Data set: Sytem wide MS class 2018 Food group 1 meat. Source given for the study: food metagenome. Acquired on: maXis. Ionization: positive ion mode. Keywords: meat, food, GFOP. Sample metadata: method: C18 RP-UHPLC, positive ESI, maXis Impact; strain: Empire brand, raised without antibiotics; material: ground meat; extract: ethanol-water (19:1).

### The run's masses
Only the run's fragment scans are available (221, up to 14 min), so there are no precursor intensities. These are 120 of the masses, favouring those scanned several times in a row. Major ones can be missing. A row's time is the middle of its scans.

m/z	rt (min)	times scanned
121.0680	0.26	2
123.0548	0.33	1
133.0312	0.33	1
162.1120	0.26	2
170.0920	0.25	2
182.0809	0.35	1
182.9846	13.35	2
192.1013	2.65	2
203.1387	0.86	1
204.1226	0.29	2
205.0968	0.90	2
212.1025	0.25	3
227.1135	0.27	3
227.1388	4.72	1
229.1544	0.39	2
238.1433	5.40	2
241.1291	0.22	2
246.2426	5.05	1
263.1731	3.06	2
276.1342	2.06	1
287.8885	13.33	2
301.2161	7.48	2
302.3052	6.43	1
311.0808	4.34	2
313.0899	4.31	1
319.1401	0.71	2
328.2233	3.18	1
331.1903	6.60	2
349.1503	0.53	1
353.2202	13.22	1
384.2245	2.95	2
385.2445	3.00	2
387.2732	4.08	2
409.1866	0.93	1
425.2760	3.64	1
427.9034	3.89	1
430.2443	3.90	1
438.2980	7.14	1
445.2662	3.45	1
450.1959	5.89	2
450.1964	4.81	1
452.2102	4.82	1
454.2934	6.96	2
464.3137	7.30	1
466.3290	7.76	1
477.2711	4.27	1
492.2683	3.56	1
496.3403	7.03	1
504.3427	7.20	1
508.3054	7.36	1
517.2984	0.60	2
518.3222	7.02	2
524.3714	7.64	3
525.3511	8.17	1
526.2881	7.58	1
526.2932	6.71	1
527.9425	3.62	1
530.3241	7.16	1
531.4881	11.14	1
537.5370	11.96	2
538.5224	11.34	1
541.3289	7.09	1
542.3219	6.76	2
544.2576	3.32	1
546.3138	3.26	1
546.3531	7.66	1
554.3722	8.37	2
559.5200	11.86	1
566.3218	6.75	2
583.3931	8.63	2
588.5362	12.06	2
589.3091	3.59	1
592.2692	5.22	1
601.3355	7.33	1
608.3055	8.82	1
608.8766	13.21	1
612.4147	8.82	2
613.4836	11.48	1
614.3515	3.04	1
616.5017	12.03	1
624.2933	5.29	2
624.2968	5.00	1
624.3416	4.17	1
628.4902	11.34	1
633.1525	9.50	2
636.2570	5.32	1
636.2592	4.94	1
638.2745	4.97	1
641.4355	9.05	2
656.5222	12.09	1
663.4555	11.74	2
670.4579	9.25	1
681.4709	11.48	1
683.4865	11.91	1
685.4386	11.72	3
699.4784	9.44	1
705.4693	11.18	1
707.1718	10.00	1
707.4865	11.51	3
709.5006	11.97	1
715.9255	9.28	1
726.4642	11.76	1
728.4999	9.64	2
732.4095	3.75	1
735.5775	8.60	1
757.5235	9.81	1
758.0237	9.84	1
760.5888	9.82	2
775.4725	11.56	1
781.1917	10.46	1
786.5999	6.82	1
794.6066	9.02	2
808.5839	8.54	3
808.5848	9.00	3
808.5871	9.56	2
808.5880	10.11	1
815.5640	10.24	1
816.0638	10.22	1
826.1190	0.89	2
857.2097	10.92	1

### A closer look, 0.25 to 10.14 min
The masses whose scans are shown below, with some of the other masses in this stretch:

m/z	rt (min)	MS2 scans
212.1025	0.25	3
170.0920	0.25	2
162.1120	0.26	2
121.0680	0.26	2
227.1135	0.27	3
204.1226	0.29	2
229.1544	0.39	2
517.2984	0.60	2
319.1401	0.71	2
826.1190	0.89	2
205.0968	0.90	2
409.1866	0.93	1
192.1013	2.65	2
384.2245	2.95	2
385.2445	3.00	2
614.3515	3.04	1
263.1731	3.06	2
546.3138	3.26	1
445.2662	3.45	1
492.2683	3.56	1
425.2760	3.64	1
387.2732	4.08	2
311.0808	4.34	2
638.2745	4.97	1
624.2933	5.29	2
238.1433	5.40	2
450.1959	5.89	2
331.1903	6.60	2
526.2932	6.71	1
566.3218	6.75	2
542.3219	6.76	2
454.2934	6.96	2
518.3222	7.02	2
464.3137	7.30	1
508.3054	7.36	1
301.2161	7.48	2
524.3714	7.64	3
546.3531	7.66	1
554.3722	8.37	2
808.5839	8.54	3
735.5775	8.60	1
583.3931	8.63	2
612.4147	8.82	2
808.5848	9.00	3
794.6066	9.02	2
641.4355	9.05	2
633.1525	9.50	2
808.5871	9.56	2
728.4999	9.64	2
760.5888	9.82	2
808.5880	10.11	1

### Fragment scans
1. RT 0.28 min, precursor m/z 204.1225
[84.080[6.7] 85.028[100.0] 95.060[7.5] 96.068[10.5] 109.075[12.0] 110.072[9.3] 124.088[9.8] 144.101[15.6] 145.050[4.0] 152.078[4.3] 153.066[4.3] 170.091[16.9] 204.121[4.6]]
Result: The ion is C9H18NO4+. Confidence 1.00.
Annotated peaks:
- 84.080 C5H10N+ (loss of C4H8O4)
- 85.028 C4H5O2+ (loss of C5H13NO2)
- 144.101 C7H14NO2+ (loss of C2H4O2)
- 145.050 C6H9O4+ (loss of C3H9N)
- 204.121 C9H18NO4+ precursor

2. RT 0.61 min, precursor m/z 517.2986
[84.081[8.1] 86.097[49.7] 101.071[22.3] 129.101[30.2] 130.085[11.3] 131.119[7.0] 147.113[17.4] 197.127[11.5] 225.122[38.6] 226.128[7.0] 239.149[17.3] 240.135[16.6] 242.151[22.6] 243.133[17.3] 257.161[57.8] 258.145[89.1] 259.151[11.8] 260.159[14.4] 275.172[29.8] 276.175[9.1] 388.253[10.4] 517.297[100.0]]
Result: Ion C22H41N6O8+, likely [M+H]+ of C22H40N6O8; structure open. Confidence 0.99.
Annotated peaks:
- 84.081 C5H10N+
- 86.097 C5H12N+
- 101.071 C4H9N2O+
- 129.101 C6H13N2O+
- 130.085 C6H12NO2+
- 131.119 C6H15N2O+
- 147.113 C6H15N2O2+
- 197.127 C10H17N2O2+
- 225.122 C11H17N2O3+
- 240.135 C11H18N3O3+
- 257.161 C11H21N4O3+
- 258.145 C11H20N3O4+
- 260.159 C11H22N3O4+
- 388.253 C17H34N5O5+ (loss of C5H7NO3)
- 517.297 C22H41N6O8+ precursor

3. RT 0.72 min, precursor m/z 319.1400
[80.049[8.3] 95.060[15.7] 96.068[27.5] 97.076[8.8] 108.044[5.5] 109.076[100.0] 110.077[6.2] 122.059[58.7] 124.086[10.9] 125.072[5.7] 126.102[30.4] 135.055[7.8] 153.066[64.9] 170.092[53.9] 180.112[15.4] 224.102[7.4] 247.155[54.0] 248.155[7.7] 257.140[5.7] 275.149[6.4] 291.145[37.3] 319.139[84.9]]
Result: Ion C15H19N4O4+, likely [M+H]+ of C15H18N4O4; structure open. Confidence 0.92. Likely class: Carboxylic acids and derivatives.
Chance of each structure for C15H18N4O4 [M+H]+:
- Cn1cncc1CC(NC(=O)CCn1cccc1C=O)C(=O)O (in silico): 0.23
- other: 0.77
Annotated peaks:
- 80.049 C5H6N+
- 95.060 C5H7N2+
- 97.076 C5H9N2+
- 108.044 C6H6NO+
- 109.076 C6H9N2+
- 122.059 C7H8NO+ (loss of C8H11N3O3)
- 124.086 C6H10N3+ (loss of C9H9NO4)
- 125.072 C6H9N2O+ (loss of C9H10N2O3)
- 126.102 C6H12N3+ (loss of C9H7NO4)
- 135.055 C7H7N2O+ (loss of C8H12N2O3)
- 153.066 C7H9N2O2+ (loss of C8H10N2O2)
- 170.092 C7H12N3O2+ (loss of C8H7NO2)
- 180.112 C9H14N3O+ (loss of C6H5NO3)
- 224.102 C10H14N3O3+ (loss of C5H5NO)
- 247.155 C13H19N4O+ (loss of C2O3)
- 257.140 C14H17N4O+ (loss of CH2O3)
- 275.149 C14H19N4O2+ (loss of CO2)
- 291.145 C14H19N4O3+ (loss of CO)
- 319.139 C15H19N4O4+ precursor

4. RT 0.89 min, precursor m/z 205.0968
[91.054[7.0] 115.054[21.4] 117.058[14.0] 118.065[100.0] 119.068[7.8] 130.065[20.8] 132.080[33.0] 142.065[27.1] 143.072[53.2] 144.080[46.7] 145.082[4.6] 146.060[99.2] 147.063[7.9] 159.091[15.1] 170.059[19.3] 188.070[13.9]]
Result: [M+H]+, C11H12N2O2, NC(Cc1c[nH]c2ccccc12)C(=O)O, Tryptophan [level 2] Stereochemistry is not determined.
Annotated peaks:
- 91.054 C7H7+ (loss of C4H6N2O2)
- 115.054 C9H7+ (loss of C2H6N2O2)
- 118.065 C8H8N+ from *c1c[nH]c2ccccc12
- 130.065 C9H8N+ indolylmethyl (quinolinium)
- 132.080 C9H10N+ from *Cc1c[nH]c2ccccc12
- 142.065 C10H8N+ (loss of CH5NO2)
- 144.080 C10H10N+ (loss of CH3NO2)
- 146.060 C9H8NO+ (loss of C2H5NO)
- 159.091 C10H11N2+ tryptophan immonium
- 170.059 C11H8NO+ (loss of H2O + NH3)
- 188.070 C11H10NO2+ (loss of NH3)

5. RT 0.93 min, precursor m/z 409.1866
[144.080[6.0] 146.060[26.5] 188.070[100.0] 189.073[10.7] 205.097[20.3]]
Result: Appears at about the same time as scan 4, and together they fit one molecule, C11H12N2O2, as [M+H]+ there and [2M+H]+ here. That would make the ion C22H25N4O4+.
Annotated peaks:
- 144.080 C10H10N+
- 146.060 C9H8NO+
- 188.070 C11H10NO2+
- 205.097 C11H13N2O2+

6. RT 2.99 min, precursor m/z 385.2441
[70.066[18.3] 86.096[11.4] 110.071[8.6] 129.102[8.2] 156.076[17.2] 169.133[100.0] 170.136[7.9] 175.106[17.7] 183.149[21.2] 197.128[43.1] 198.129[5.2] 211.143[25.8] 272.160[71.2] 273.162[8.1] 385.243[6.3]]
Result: Ion C18H33N4O5+, likely [M+H]+ of C18H32N4O5; structure open. Confidence 0.96.
Chance of each structure for C18H32N4O5 [M+H]+:
- CCC(C)C(N)C(=O)N1CCCC1C(=O)NC(C(=O)NCC(=O)O)C(C)C (in silico): 0.07
- CC(C)CC(N)C(=O)N1CCCC1C(=O)NC(C(=O)NCC(=O)O)C(C)C (in silico): 0.04
- other: 0.89
Annotated peaks:
- 70.066 C4H8N+
- 86.096 C5H12N+
- 110.071 C5H8N3+
- 129.102 C6H13N2O+
- 156.076 C6H10N3O2+
- 169.133 C9H17N2O+
- 175.106 C7H15N2O3+
- 183.149 C10H19N2O+
- 197.128 C10H17N2O2+ (loss of C8H16N2O3)
- 211.143 C11H19N2O2+ (loss of C7H14N2O3)
- 272.160 C12H22N3O4+ (loss of C6H11NO)
- 385.243 C18H33N4O5+ precursor

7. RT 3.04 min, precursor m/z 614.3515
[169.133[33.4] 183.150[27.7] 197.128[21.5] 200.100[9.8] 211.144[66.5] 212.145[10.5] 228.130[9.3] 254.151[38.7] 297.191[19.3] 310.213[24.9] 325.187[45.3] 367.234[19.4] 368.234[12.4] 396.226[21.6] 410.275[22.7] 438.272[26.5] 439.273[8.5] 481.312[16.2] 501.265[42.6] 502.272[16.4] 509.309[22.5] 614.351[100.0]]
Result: Ion C27H48N7O9+, likely [M+H]+ of C27H47N7O9; structure open. Confidence 0.92.
Annotated peaks:
- 169.133 C9H17N2O+
- 183.150 C10H19N2O+
- 197.128 C10H17N2O2+
- 211.144 C11H19N2O2+
- 228.130 C5H18N5O5+
- 396.226 C18H30N5O5+
- 501.265 C21H37N6O8+ (loss of C6H11NO)
- 509.309 C24H41N6O6+ (loss of C3H7NO3)
- 614.351 C27H48N7O9+ precursor

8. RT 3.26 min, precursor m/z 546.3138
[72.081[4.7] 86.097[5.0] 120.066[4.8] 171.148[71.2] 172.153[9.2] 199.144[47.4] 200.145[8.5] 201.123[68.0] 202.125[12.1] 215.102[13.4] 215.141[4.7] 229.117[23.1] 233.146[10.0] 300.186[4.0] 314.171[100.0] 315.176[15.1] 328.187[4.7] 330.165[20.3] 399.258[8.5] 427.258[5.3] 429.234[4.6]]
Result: Ion C24H44N5O9+, likely [M+H]+ of C24H43N5O9; structure open. Confidence 1.00.
Chance of each structure for C24H43N5O9 [M+H]+:
- CCC(C)C(NC(=O)C(CC(=O)O)NC(=O)C(NC(=O)C(N)C(C)C)C(C)C)C(=O)NC(C(=O)O)C(C)O (in silico): 0.08
- CC(C)CC(NC(=O)C(CC(=O)O)NC(=O)C(NC(=O)C(N)C(C)C)C(C)C)C(=O)NC(C(=O)O)C(C)O (in silico): 0.06
- other: 0.86
Annotated peaks:
- 72.081 C4H10N+
- 86.097 C5H12N+
- 120.066 C4H10NO3+
- 171.148 C9H19N2O+
- 199.144 C10H19N2O2+
- 201.123 C9H17N2O3+
- 215.102 C9H15N2O4+
- 229.117 C10H17N2O4+
- 300.186 C9H26N5O6+
- 314.171 C14H24N3O5+
- 328.187 C15H26N3O5+
- 330.165 C14H24N3O6+
- 429.234 C19H33N4O7+ (loss of C5H11NO2)

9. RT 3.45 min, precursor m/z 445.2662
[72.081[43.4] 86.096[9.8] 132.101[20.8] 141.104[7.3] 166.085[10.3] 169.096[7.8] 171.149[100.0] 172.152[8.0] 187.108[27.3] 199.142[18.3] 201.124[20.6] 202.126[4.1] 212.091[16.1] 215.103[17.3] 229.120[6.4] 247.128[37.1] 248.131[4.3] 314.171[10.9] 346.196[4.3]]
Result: Ion C20H37N4O7+, likely [M+H]+ of C20H36N4O7; structure open. Confidence 1.00.
Chance of each structure for C20H36N4O7 [M+H]+:
- CC(C)CC(NC(=O)C(CC(=O)O)NC(=O)C(NC(=O)C(N)C(C)C)C(C)C)C(=O)O (in silico): 0.16
- CCC(C)C(NC(=O)C(CC(=O)O)NC(=O)C(NC(=O)C(N)C(C)C)C(C)C)C(=O)O (in silico): 0.05
- other: 0.79
Annotated peaks:
- 72.081 C4H10N+
- 86.096 C5H12N+
- 132.101 C6H14NO2+
- 166.085 C9H12NO2+
- 169.096 C8H13N2O2+
- 171.149 C9H19N2O+
- 187.108 C8H15N2O3+
- 201.124 C9H17N2O3+
- 212.091 C10H14NO4+
- 215.103 C9H15N2O4+
- 247.128 C10H19N2O5+ (loss of C10H18N2O2)
- 314.171 C14H24N3O5+ (loss of C6H13NO2)
- 346.196 C15H28N3O6+ (loss of C5H9NO)

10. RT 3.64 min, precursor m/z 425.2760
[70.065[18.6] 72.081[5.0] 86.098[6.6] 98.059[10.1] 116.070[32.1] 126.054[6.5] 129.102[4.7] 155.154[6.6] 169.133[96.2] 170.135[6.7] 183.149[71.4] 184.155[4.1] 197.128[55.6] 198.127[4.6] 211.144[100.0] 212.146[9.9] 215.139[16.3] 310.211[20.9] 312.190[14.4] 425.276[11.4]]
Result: Ion C21H37N4O5+, likely [M+H]+ of C21H36N4O5; structure open. Confidence 1.00.
Chance of each structure for C21H36N4O5 [M+H]+:
- CC(C)CC(N)C(=O)N1CCCC1C(=O)NC(C(=O)N1CCCC1C(=O)O)C(C)C (in silico): 0.14
- CCC(C)C(N)C(=O)N1CCCC1C(=O)NC(C(=O)N1CCCC1C(=O)O)C(C)C (in silico): 0.04
- other: 0.82
Annotated peaks:
- 70.065 C4H8N+
- 72.081 C4H10N+
- 98.059 C5H8NO+
- 116.070 C5H10NO2+
- 126.054 C6H8NO2+
- 129.102 C6H13N2O+
- 155.154 C9H19N2+
- 169.133 C9H17N2O+
- 183.149 C10H19N2O+
- 197.128 C10H17N2O2+
- 198.127 C14H16N+
- 211.144 C11H19N2O2+
- 215.139 C10H19N2O3+
- 310.211 C16H28N3O3+ (loss of C5H9NO2)
- 312.190 C15H26N3O4+ (loss of C6H11NO)
- 425.276 C21H37N4O5+ precursor

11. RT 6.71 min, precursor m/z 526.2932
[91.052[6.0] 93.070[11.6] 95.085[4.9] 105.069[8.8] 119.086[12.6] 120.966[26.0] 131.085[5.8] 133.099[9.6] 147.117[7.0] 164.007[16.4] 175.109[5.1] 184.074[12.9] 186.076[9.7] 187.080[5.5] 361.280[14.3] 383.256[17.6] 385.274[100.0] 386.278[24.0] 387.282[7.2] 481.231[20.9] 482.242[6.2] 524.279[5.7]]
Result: The ion is C27H45NO7P+. Confidence 1.00.
Annotated peaks:
- 93.070 C7H9+
- 95.085 C7H11+
- 105.069 C8H9+
- 119.086 C9H11+
- 131.085 C10H11+
- 147.117 C11H15+
- 184.074 C5H15NO4P+
- 186.076 C8H12NO4+
- 385.274 C25H37O3+ (loss of C2H8NO4P)
- 481.231 C25H38O7P+ (loss of C2H7N)

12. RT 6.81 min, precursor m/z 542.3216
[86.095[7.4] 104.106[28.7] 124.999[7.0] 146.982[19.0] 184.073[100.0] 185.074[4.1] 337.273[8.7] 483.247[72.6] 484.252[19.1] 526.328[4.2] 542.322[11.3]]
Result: The ion is C26H50NNaO7P+. Confidence 0.97.
Annotated peaks:
- 86.095 C5H12N+
- 104.106 C5H14NO+
- 146.982 C2H5NaO4P+
- 337.273 C21H37O3+
- 483.247 C23H41NaO7P+ (loss of C3H9N)
- 542.322 C26H50NNaO7P+ precursor

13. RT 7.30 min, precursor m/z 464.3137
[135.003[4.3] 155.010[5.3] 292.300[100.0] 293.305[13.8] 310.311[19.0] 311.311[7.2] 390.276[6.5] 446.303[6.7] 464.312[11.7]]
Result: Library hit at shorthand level: LPE O-18:2 | C23H46NO6P | [M+H]+. The chain is known only by its carbons and double bonds.
Annotated peaks:
- 155.010 C3H8O5P+
- 292.300 C20H38N+ (loss of C3H9O6P)
- 310.311 C20H40NO+ (loss of C3H7O5P)
- 390.276 C20H41NO4P+ (loss of C3H6O2)
- 446.303 C23H45NO5P+ (loss of H2O)
- 464.312 C23H47NO6P+ precursor

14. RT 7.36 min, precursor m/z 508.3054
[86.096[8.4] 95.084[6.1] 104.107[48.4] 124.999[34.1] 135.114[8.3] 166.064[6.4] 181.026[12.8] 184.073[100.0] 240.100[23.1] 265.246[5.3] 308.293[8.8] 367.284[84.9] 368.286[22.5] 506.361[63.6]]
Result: The ion is C24H47NO8P+. Confidence 0.93. Likely class: Glycerophospholipids.
Annotated peaks:
- 86.096 C5H12N+
- 95.084 C7H11+
- 104.107 C5H14NO+
- 124.999 C2H6O4P+
- 166.064 C12H8N+
- 181.026 C5H10O5P+
- 184.073 C5H15NO4P+
- 308.293 C20H38NO+
- 367.284 C22H39O4+ (loss of C2H8NO4P)

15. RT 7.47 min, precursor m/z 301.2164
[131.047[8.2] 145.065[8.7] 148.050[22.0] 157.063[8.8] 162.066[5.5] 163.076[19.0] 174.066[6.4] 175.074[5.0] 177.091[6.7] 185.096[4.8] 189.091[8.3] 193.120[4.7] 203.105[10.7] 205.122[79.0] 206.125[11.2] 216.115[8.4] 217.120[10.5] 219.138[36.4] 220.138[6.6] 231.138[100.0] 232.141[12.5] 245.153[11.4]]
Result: The ion is C20H29O2+. Confidence 1.00.
Chance of each structure for C20H28O2 [M+H]+:
- C=C(C)c1cc2c(c(OC)c1O)C1(C)CCCC(C)(C)C1C2: 0.09
- COc1c(C(C)C)cc2c(c1O)C1=C(CC2)C(C)(C)CCC1 (in silico): 0.03
- other: 0.88
Annotated peaks:
- 145.065 C10H9O+ (loss of C10H20O)
- 163.076 C10H11O2+ (loss of C10H18)
- 175.074 C11H11O2+ (loss of C9H18)
- 177.091 C11H13O2+ (loss of C9H16)
- 185.096 C13H13O+ (loss of C7H16O)
- 189.091 C12H13O2+ (loss of C8H16)
- 193.120 C12H17O2+ (loss of C8H12)
- 203.105 C13H15O2+ (loss of C7H14)
- 205.122 C13H17O2+ (loss of C7H12)
- 219.138 C14H19O2+ (loss of C6H10)
- 231.138 C15H19O2+ (loss of C5H10)
- 245.153 C16H21O2+ (loss of C4H8)

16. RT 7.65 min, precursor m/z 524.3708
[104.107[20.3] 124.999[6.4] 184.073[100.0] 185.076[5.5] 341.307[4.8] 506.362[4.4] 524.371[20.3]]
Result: Lipid: LPC 18:0 (C26H54NO7P, [M+H]+).
Annotated peaks:
- 104.107 C5H14NO+
- 124.999 C2H6O4P+
- 184.073 C5H15NO4P+
- 506.362 C26H53NO6P+ (loss of H2O)
- 524.371 C26H55NO7P+ precursor

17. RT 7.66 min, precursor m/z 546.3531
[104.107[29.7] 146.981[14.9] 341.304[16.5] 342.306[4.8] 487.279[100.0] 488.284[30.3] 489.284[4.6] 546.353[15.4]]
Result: Comes out with scan 16, and the two masses fit one molecule, C26H54NO7P, as [M+H]+ there and [M+Na]+ here. C26H54NO7P, seen as [M+Na]+: LPC 18:0. The spectrum gives chain length, not branching or attachment site.
Annotated peaks:
- 104.107 C5H14NO+
- 146.981 C2H5NaO4P+
- 341.304 C21H41O3+
- 487.279 C23H45NaO7P+ (loss of C3H9N)
- 546.353 C26H54NNaO7P+ precursor

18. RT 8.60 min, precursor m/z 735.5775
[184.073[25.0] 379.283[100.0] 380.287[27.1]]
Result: The ion is C42H80NaO8+. Confidence 0.95.

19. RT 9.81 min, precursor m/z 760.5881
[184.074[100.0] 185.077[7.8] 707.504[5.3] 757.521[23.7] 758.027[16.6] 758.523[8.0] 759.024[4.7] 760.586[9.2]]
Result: [M+H]+ of PC 34:1, C42H82NO8P. Confidence 0.98.
Annotated peaks:
- 184.074 C5H15NO4P+
- 760.586 C42H83NO8P+ precursor

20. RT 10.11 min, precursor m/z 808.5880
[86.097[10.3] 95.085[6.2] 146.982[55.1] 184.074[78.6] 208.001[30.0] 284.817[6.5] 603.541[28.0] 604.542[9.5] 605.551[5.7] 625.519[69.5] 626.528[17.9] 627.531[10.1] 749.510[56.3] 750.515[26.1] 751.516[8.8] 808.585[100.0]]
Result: Formula C44H84NO8P ([M+Na]+), rings plus double bonds: 4. No structure assigned.
Annotated peaks:
- 86.097 C5H12N+
- 95.085 C7H11+
- 146.982 C2H5NaO4P+
- 749.510 C41H75NaO8P+ (loss of C3H9N)
- 808.585 C44H84NNaO8P+ precursor

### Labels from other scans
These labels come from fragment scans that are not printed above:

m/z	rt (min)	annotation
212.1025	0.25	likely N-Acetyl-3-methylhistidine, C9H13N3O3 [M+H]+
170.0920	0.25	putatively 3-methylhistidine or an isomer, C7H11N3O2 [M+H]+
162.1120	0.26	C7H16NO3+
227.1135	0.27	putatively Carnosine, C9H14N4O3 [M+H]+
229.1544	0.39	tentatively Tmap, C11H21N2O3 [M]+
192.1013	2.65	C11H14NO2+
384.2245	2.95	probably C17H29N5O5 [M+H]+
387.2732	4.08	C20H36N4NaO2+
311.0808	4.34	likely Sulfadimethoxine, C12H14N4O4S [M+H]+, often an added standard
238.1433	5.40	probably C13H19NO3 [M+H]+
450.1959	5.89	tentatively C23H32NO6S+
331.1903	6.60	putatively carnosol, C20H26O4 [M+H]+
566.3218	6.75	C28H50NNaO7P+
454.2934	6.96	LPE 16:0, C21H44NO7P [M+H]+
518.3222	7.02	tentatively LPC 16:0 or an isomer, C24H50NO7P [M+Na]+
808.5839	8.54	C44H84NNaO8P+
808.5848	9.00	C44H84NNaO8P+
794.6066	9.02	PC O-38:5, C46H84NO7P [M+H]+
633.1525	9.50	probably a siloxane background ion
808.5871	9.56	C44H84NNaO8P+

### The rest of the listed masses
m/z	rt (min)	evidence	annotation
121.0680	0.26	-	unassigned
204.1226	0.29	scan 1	C9H18NO4+
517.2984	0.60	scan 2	probably C22H40N6O8 [M+H]+
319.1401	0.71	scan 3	probably C15H18N4O4 [M+H]+
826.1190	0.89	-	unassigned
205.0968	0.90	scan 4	putatively Tryptophan, C11H12N2O2 [M+H]+
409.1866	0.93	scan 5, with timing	probably [2M+H]+ of the molecule that gives 205.0968 (putatively Tryptophan)
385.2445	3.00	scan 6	probably C18H32N4O5 [M+H]+
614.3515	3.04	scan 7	probably C27H47N7O9 [M+H]+
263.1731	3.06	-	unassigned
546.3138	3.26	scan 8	probably C24H43N5O9 [M+H]+
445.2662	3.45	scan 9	probably C20H36N4O7 [M+H]+
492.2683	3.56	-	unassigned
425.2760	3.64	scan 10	probably C21H36N4O5 [M+H]+
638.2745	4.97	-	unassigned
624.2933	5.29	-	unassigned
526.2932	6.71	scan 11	C27H45NO7P+
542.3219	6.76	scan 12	C26H50NNaO7P+
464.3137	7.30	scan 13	putatively LPE O-18:2, C23H46NO6P [M+H]+
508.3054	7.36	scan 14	C24H47NO8P+
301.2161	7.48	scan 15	C20H29O2+
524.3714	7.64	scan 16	LPC 18:0, C26H54NO7P [M+H]+
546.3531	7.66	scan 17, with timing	probably [M+Na]+ of the molecule that gives 524.3714 (LPC 18:0)
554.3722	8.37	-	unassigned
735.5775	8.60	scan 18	C42H80NaO8+
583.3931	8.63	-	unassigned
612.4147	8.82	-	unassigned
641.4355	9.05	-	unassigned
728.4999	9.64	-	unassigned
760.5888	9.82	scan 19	PC 34:1, C42H82NO8P [M+H]+
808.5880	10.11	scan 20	probably C44H84NO8P [M+Na]+

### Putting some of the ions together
- At 0.90 min, 2 masses probably come from one molecule, putatively Tryptophan (C11H12N2O2): 205.0968 [M+H]+ and 409.1866 [2M+H]+.
- At 7.64 min, 2 masses probably come from one molecule, LPC 18:0 (C26H54NO7P): 524.3714 [M+H]+ and 546.3531 [M+Na]+.